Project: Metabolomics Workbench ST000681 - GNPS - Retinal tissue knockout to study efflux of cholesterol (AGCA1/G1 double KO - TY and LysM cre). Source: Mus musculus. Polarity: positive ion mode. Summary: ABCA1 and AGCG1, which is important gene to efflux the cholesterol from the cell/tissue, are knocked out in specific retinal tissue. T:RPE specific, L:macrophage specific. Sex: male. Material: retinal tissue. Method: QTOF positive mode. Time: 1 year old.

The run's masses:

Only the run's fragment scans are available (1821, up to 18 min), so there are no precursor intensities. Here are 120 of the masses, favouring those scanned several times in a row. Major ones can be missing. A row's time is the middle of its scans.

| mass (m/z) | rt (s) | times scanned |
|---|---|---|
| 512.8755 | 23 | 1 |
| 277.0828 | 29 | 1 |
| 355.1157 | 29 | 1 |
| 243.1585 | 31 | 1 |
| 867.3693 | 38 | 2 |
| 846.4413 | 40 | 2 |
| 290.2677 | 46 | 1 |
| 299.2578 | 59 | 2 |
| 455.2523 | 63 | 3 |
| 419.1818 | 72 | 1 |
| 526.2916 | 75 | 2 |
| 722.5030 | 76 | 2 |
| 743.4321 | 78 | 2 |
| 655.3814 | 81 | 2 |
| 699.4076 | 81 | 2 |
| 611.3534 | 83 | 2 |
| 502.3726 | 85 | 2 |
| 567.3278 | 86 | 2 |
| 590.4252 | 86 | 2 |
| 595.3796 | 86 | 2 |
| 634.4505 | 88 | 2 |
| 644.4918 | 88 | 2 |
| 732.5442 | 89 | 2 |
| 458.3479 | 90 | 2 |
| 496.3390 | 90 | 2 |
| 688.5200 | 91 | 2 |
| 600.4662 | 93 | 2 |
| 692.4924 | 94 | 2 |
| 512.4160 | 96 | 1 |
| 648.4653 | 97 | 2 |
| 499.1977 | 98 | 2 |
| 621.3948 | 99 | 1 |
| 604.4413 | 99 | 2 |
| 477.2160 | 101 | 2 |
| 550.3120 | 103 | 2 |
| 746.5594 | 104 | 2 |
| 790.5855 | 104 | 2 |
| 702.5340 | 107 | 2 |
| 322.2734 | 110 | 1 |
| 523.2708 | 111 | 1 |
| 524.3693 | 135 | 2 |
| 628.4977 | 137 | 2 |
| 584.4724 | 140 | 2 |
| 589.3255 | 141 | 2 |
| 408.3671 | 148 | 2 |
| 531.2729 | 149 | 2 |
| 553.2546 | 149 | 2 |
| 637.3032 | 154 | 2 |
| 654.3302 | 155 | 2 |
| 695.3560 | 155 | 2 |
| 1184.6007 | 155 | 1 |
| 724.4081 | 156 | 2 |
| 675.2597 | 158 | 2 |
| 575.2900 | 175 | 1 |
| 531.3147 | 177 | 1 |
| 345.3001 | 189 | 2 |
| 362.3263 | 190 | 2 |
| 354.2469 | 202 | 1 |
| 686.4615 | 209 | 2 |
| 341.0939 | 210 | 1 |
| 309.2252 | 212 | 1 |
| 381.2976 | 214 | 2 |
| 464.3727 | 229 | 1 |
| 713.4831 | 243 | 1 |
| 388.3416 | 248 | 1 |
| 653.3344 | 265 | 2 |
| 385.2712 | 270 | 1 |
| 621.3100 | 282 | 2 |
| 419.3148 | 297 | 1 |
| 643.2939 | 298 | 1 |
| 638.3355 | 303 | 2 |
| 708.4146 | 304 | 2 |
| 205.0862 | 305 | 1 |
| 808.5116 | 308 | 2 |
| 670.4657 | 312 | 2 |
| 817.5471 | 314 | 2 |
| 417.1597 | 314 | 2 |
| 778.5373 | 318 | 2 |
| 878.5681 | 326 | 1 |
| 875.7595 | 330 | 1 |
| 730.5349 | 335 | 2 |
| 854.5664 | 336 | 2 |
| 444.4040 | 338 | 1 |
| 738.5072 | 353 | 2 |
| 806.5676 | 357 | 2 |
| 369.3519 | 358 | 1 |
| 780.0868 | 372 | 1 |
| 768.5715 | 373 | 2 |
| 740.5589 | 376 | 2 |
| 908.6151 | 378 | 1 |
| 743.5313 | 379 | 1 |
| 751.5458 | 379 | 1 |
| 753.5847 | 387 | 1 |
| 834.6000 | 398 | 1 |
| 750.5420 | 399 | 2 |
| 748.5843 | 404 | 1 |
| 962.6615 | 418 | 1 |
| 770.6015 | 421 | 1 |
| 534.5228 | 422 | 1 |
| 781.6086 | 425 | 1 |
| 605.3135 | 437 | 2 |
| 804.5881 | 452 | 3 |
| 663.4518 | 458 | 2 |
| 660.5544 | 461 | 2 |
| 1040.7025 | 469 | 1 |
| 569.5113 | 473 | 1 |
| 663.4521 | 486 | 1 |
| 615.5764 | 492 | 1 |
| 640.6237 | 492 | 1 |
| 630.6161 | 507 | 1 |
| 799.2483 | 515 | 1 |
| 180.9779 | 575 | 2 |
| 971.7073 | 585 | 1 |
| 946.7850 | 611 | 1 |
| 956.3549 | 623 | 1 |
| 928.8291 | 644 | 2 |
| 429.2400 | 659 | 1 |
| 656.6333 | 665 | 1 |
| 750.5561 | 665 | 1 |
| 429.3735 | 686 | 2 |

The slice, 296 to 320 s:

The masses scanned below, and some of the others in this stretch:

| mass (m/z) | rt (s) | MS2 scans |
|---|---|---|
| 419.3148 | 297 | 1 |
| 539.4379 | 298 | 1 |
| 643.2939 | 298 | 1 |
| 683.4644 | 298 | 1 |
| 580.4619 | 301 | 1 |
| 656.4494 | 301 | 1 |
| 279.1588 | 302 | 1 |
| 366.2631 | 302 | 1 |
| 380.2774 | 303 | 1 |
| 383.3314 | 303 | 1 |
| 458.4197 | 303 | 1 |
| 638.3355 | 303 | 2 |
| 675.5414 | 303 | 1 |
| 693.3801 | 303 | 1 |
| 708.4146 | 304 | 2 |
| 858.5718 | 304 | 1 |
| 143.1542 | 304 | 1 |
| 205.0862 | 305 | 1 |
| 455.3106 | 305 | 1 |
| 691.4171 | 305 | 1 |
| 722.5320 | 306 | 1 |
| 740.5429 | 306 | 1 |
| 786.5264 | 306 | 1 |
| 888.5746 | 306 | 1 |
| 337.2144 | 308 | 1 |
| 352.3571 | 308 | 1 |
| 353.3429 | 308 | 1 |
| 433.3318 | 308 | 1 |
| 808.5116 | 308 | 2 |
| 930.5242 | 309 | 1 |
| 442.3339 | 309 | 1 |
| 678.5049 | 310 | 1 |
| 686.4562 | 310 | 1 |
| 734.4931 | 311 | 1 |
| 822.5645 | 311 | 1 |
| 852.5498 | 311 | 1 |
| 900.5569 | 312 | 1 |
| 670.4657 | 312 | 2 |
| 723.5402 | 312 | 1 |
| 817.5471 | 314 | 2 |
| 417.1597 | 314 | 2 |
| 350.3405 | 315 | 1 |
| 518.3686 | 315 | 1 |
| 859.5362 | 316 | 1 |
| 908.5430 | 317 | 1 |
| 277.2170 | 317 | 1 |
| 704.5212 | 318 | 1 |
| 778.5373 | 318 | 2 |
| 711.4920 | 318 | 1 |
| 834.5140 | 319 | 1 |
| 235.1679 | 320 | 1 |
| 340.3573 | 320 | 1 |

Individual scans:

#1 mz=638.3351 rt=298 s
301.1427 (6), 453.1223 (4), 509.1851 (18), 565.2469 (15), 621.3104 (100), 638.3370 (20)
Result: Ion formula probably C33H54NO7P2+. Confidence 0.59.
Ranked candidates for C33H50O7P2 [M+NH4]+:
39% CC(C)(C)c1ccc(OP2OCC3(CO2)COP(=O)(Oc2ccc(C(C)(C)C)cc2C(C)(C)C)OC3)c(C(C)(C)C)c1
61% something else
Peak assignments:
453.1223 = C21H27O7P2+
509.1851 = C25H35O7P2+
565.2469 = C29H43O7P2+ loss of C4H11N
621.3104 = C33H51O7P2+ loss of NH3
638.3370 = precursor

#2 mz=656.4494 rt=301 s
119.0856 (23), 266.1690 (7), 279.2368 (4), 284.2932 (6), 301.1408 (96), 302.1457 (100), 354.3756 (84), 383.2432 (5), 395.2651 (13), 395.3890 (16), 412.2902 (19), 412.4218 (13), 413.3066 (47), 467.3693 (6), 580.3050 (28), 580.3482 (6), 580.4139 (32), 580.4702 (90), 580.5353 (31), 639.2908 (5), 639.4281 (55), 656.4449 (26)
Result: Precursor loses NH3 to 639.4281. Small ions: 119.0856 C9H11+.

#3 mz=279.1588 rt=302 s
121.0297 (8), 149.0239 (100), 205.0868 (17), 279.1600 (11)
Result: Tentatively Dibutyl phthalate, CCCCOC(=O)c1ccccc1C(=O)OCCCC or a related isomer (C16H22O4, [M+H]+). Confidence 0.52.
Peak assignments:
121.0297 = C7H5O2+
149.0239 = C8H5O3+
205.0868 = C12H13O3+ loss of C4H10O
279.1600 = precursor

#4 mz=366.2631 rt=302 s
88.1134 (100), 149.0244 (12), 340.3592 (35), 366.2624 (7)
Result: Ion formula probably C21H36NO4+. This scan alone may not settle the call.

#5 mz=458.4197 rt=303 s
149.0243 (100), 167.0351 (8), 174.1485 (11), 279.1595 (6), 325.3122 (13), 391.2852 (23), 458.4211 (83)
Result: The ion is C27H56NO4+. This scan alone may not settle the call.

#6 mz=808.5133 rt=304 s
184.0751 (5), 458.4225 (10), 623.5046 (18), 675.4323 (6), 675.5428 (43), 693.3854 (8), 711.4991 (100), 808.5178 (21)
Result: Likely formula C44H74NO10P ([M+H]+, ion C44H75NO10P+). This scan alone may not settle the call. Confidence 0.77.
Peak assignments:
184.0751 = C12H10NO+
458.4225 = C27H56NO4+
711.4991 = C40H72O8P+ loss of C4H3NO2
808.5178 = precursor

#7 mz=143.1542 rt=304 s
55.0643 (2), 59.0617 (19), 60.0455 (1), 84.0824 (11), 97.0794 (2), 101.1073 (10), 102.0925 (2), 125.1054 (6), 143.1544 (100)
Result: Ion formula probably C8H19N2+. Another ion of the same compound would help confirm this.

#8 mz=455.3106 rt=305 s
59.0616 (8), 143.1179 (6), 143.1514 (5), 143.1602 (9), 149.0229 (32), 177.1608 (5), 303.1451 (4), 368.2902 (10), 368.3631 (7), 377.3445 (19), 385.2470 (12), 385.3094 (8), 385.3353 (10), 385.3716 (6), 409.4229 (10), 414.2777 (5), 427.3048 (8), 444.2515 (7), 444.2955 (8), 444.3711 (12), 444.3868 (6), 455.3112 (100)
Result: Ion formula probably C27H44NaO4+. Another ion of the same compound would help confirm this.

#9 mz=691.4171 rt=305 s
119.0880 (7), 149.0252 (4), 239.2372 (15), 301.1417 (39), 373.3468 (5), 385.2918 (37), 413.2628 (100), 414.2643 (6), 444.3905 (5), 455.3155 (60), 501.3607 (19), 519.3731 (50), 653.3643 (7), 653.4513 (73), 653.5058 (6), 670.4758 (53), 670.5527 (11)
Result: Ion formula probably C40H60NaO8+. This scan alone may not settle the call.

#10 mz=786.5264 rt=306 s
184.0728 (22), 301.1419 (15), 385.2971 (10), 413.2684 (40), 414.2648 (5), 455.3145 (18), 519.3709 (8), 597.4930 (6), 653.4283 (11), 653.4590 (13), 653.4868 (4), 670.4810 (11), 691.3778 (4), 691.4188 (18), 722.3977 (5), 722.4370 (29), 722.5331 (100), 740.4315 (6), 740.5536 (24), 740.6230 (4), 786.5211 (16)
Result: Ion formula probably C42H77NO10P+.

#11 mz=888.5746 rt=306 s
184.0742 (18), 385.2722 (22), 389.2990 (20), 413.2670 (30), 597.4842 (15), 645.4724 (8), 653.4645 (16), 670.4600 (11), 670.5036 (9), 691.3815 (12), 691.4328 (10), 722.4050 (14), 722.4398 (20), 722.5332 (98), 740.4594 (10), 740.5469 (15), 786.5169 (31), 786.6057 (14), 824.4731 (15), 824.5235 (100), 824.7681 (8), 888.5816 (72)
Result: A weak lead: PS 44:8, C50H82NO10P, [M+H]+. Confidence 0.58.
Peak assignments:
184.0742 = C5H15NO4P+
385.2722 = C18H42O6P+
413.2670 = C19H42O7P+
670.4600 = C40H65NO5P+
691.4328 = C39H64O8P+
722.4050 = C38H61NO10P+
722.4398 = C39H65NO9P+
824.5235 = C48H75NO8P+
888.5816 = precursor

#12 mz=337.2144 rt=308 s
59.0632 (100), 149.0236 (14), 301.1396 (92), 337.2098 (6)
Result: Reads as metal adduct ion. Confidence 0.54.

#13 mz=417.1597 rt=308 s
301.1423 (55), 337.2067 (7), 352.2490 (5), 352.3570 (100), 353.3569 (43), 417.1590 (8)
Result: Ion formula probably C26H26O3P+. Possibly formed in the source. Much of the strong signal is not assigned to this ion.

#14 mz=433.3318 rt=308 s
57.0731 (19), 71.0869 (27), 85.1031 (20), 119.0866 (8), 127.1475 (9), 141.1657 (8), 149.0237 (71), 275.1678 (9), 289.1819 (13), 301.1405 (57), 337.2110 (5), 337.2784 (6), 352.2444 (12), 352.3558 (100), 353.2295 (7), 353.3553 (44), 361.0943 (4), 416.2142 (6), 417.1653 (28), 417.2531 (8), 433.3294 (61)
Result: The ion is C27H45O4+. This scan alone may not settle the call. Much of the strong signal is not assigned to this ion.

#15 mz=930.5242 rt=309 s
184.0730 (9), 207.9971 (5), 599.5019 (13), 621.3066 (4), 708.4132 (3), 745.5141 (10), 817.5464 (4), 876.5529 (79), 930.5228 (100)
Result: Ion formula probably C52H78NNaO10P+. Another ion of the same compound would help confirm this.

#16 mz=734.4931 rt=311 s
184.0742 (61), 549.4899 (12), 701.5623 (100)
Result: The ion is C38H73NO10P+. Much of the strong signal is not assigned to this ion.

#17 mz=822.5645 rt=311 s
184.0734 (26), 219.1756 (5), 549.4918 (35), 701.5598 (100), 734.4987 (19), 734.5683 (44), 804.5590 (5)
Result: Ion formula probably C46H81NO9P+.

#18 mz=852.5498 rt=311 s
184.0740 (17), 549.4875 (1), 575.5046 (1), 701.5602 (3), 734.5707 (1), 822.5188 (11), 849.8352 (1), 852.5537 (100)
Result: phosphatidylcholine; PC 42:11; C50H78NO8P; [M+H]+. Only the total of carbons and double bonds is known.
Peak assignments:
184.0740 = C5H15NO4P+
549.4875 = C35H65O4+
575.5046 = C37H67O4+
822.5188 = C49H75O8P+•
852.5537 = precursor

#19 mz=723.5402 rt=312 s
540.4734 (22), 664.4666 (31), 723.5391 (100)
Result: A weak lead: SM 34:2;O2, C39H77N2O6P, [M+Na]+. Confidence 0.55.
Peak assignments:
664.4666 = C36H68NNaO6P+ loss of C3H9N
723.5391 = precursor

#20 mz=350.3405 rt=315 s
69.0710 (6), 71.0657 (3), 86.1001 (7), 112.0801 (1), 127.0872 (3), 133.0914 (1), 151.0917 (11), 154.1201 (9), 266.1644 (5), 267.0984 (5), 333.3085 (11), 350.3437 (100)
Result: Ion formula probably C23H44NO+. This spectrum alone may not be enough to confirm it.

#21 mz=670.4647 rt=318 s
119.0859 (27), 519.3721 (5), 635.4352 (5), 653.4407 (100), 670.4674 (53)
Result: Likely formula C40H60O7 ([M+NH4]+, ion C40H64NO7+). Confidence 0.78.
Peak assignments:
119.0859 = C9H11+
635.4352 = C40H59O6+ loss of H2O + NH3
653.4407 = C40H61O7+ loss of NH3
670.4674 = precursor

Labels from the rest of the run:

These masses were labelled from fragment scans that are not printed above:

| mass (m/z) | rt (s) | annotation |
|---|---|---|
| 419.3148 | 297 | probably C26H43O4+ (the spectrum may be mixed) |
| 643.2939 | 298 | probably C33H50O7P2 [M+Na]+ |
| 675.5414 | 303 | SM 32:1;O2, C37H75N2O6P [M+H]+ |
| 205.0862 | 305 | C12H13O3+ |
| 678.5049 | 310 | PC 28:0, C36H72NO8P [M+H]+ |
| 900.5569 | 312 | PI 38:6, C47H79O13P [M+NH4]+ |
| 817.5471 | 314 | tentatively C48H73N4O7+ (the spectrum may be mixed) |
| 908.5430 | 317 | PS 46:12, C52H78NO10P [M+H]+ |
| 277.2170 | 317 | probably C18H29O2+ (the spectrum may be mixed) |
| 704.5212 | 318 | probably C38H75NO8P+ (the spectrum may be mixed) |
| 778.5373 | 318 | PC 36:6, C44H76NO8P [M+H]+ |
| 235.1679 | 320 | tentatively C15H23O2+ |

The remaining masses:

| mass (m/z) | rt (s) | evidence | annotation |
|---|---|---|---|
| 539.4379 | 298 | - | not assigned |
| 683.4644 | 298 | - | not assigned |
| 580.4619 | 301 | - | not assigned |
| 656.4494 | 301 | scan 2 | not assigned |
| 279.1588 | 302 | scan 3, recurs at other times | tentatively Dibutyl phthalate or an isomer, C16H22O4 [M+H]+, usually a lab contaminant (perhaps background, or a peak's tail) |
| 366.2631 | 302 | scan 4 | tentatively C21H36NO4+ |
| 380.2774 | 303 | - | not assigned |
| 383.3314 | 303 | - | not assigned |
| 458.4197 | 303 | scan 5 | probably C27H56NO4+ |
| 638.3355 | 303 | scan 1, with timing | probably [M+NH4]+ of the molecule that gives 643.2939 (C33H50O7P2) |
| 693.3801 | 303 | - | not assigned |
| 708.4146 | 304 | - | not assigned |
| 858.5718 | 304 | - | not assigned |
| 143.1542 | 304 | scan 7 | tentatively C8H19N2+ |
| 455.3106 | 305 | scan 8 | tentatively C27H44NaO4+ |
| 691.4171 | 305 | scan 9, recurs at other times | tentatively C40H60NaO8+ (perhaps background, or a peak's tail) |
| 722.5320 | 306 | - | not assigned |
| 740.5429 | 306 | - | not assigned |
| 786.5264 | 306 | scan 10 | tentatively C42H77NO10P+ |
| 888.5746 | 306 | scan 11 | tentatively PS 44:8, C50H82NO10P [M+H]+ |
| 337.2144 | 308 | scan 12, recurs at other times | probably a metal adduct ion (perhaps background, or a peak's tail) |
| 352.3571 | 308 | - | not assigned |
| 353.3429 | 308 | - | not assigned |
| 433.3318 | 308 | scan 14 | probably C27H45O4+ (the spectrum may be mixed) |
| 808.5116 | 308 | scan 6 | probably C44H74NO10P [M+H]+ |
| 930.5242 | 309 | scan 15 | tentatively C52H78NNaO10P+ |
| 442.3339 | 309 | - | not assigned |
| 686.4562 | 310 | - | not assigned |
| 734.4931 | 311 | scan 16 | probably C38H73NO10P+ (the spectrum may be mixed) |
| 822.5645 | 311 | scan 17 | tentatively C46H81NO9P+ |
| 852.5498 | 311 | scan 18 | PC 42:11, C50H78NO8P [M+H]+ |
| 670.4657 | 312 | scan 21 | probably C40H60O7 [M+NH4]+ |
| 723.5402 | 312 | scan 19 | tentatively SM 34:2;O2, C39H77N2O6P [M+Na]+ |
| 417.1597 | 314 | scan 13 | tentatively C26H26O3P+ (the spectrum may be mixed) |
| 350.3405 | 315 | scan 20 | tentatively C23H44NO+ |
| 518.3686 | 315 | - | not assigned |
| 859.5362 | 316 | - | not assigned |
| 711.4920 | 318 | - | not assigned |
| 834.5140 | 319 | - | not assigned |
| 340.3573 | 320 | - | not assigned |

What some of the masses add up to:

- At 298 s, 2 masses probably come from one molecule, C33H50O7P2: 643.2939 [M+Na]+ and 638.3355 [M+NH4]+.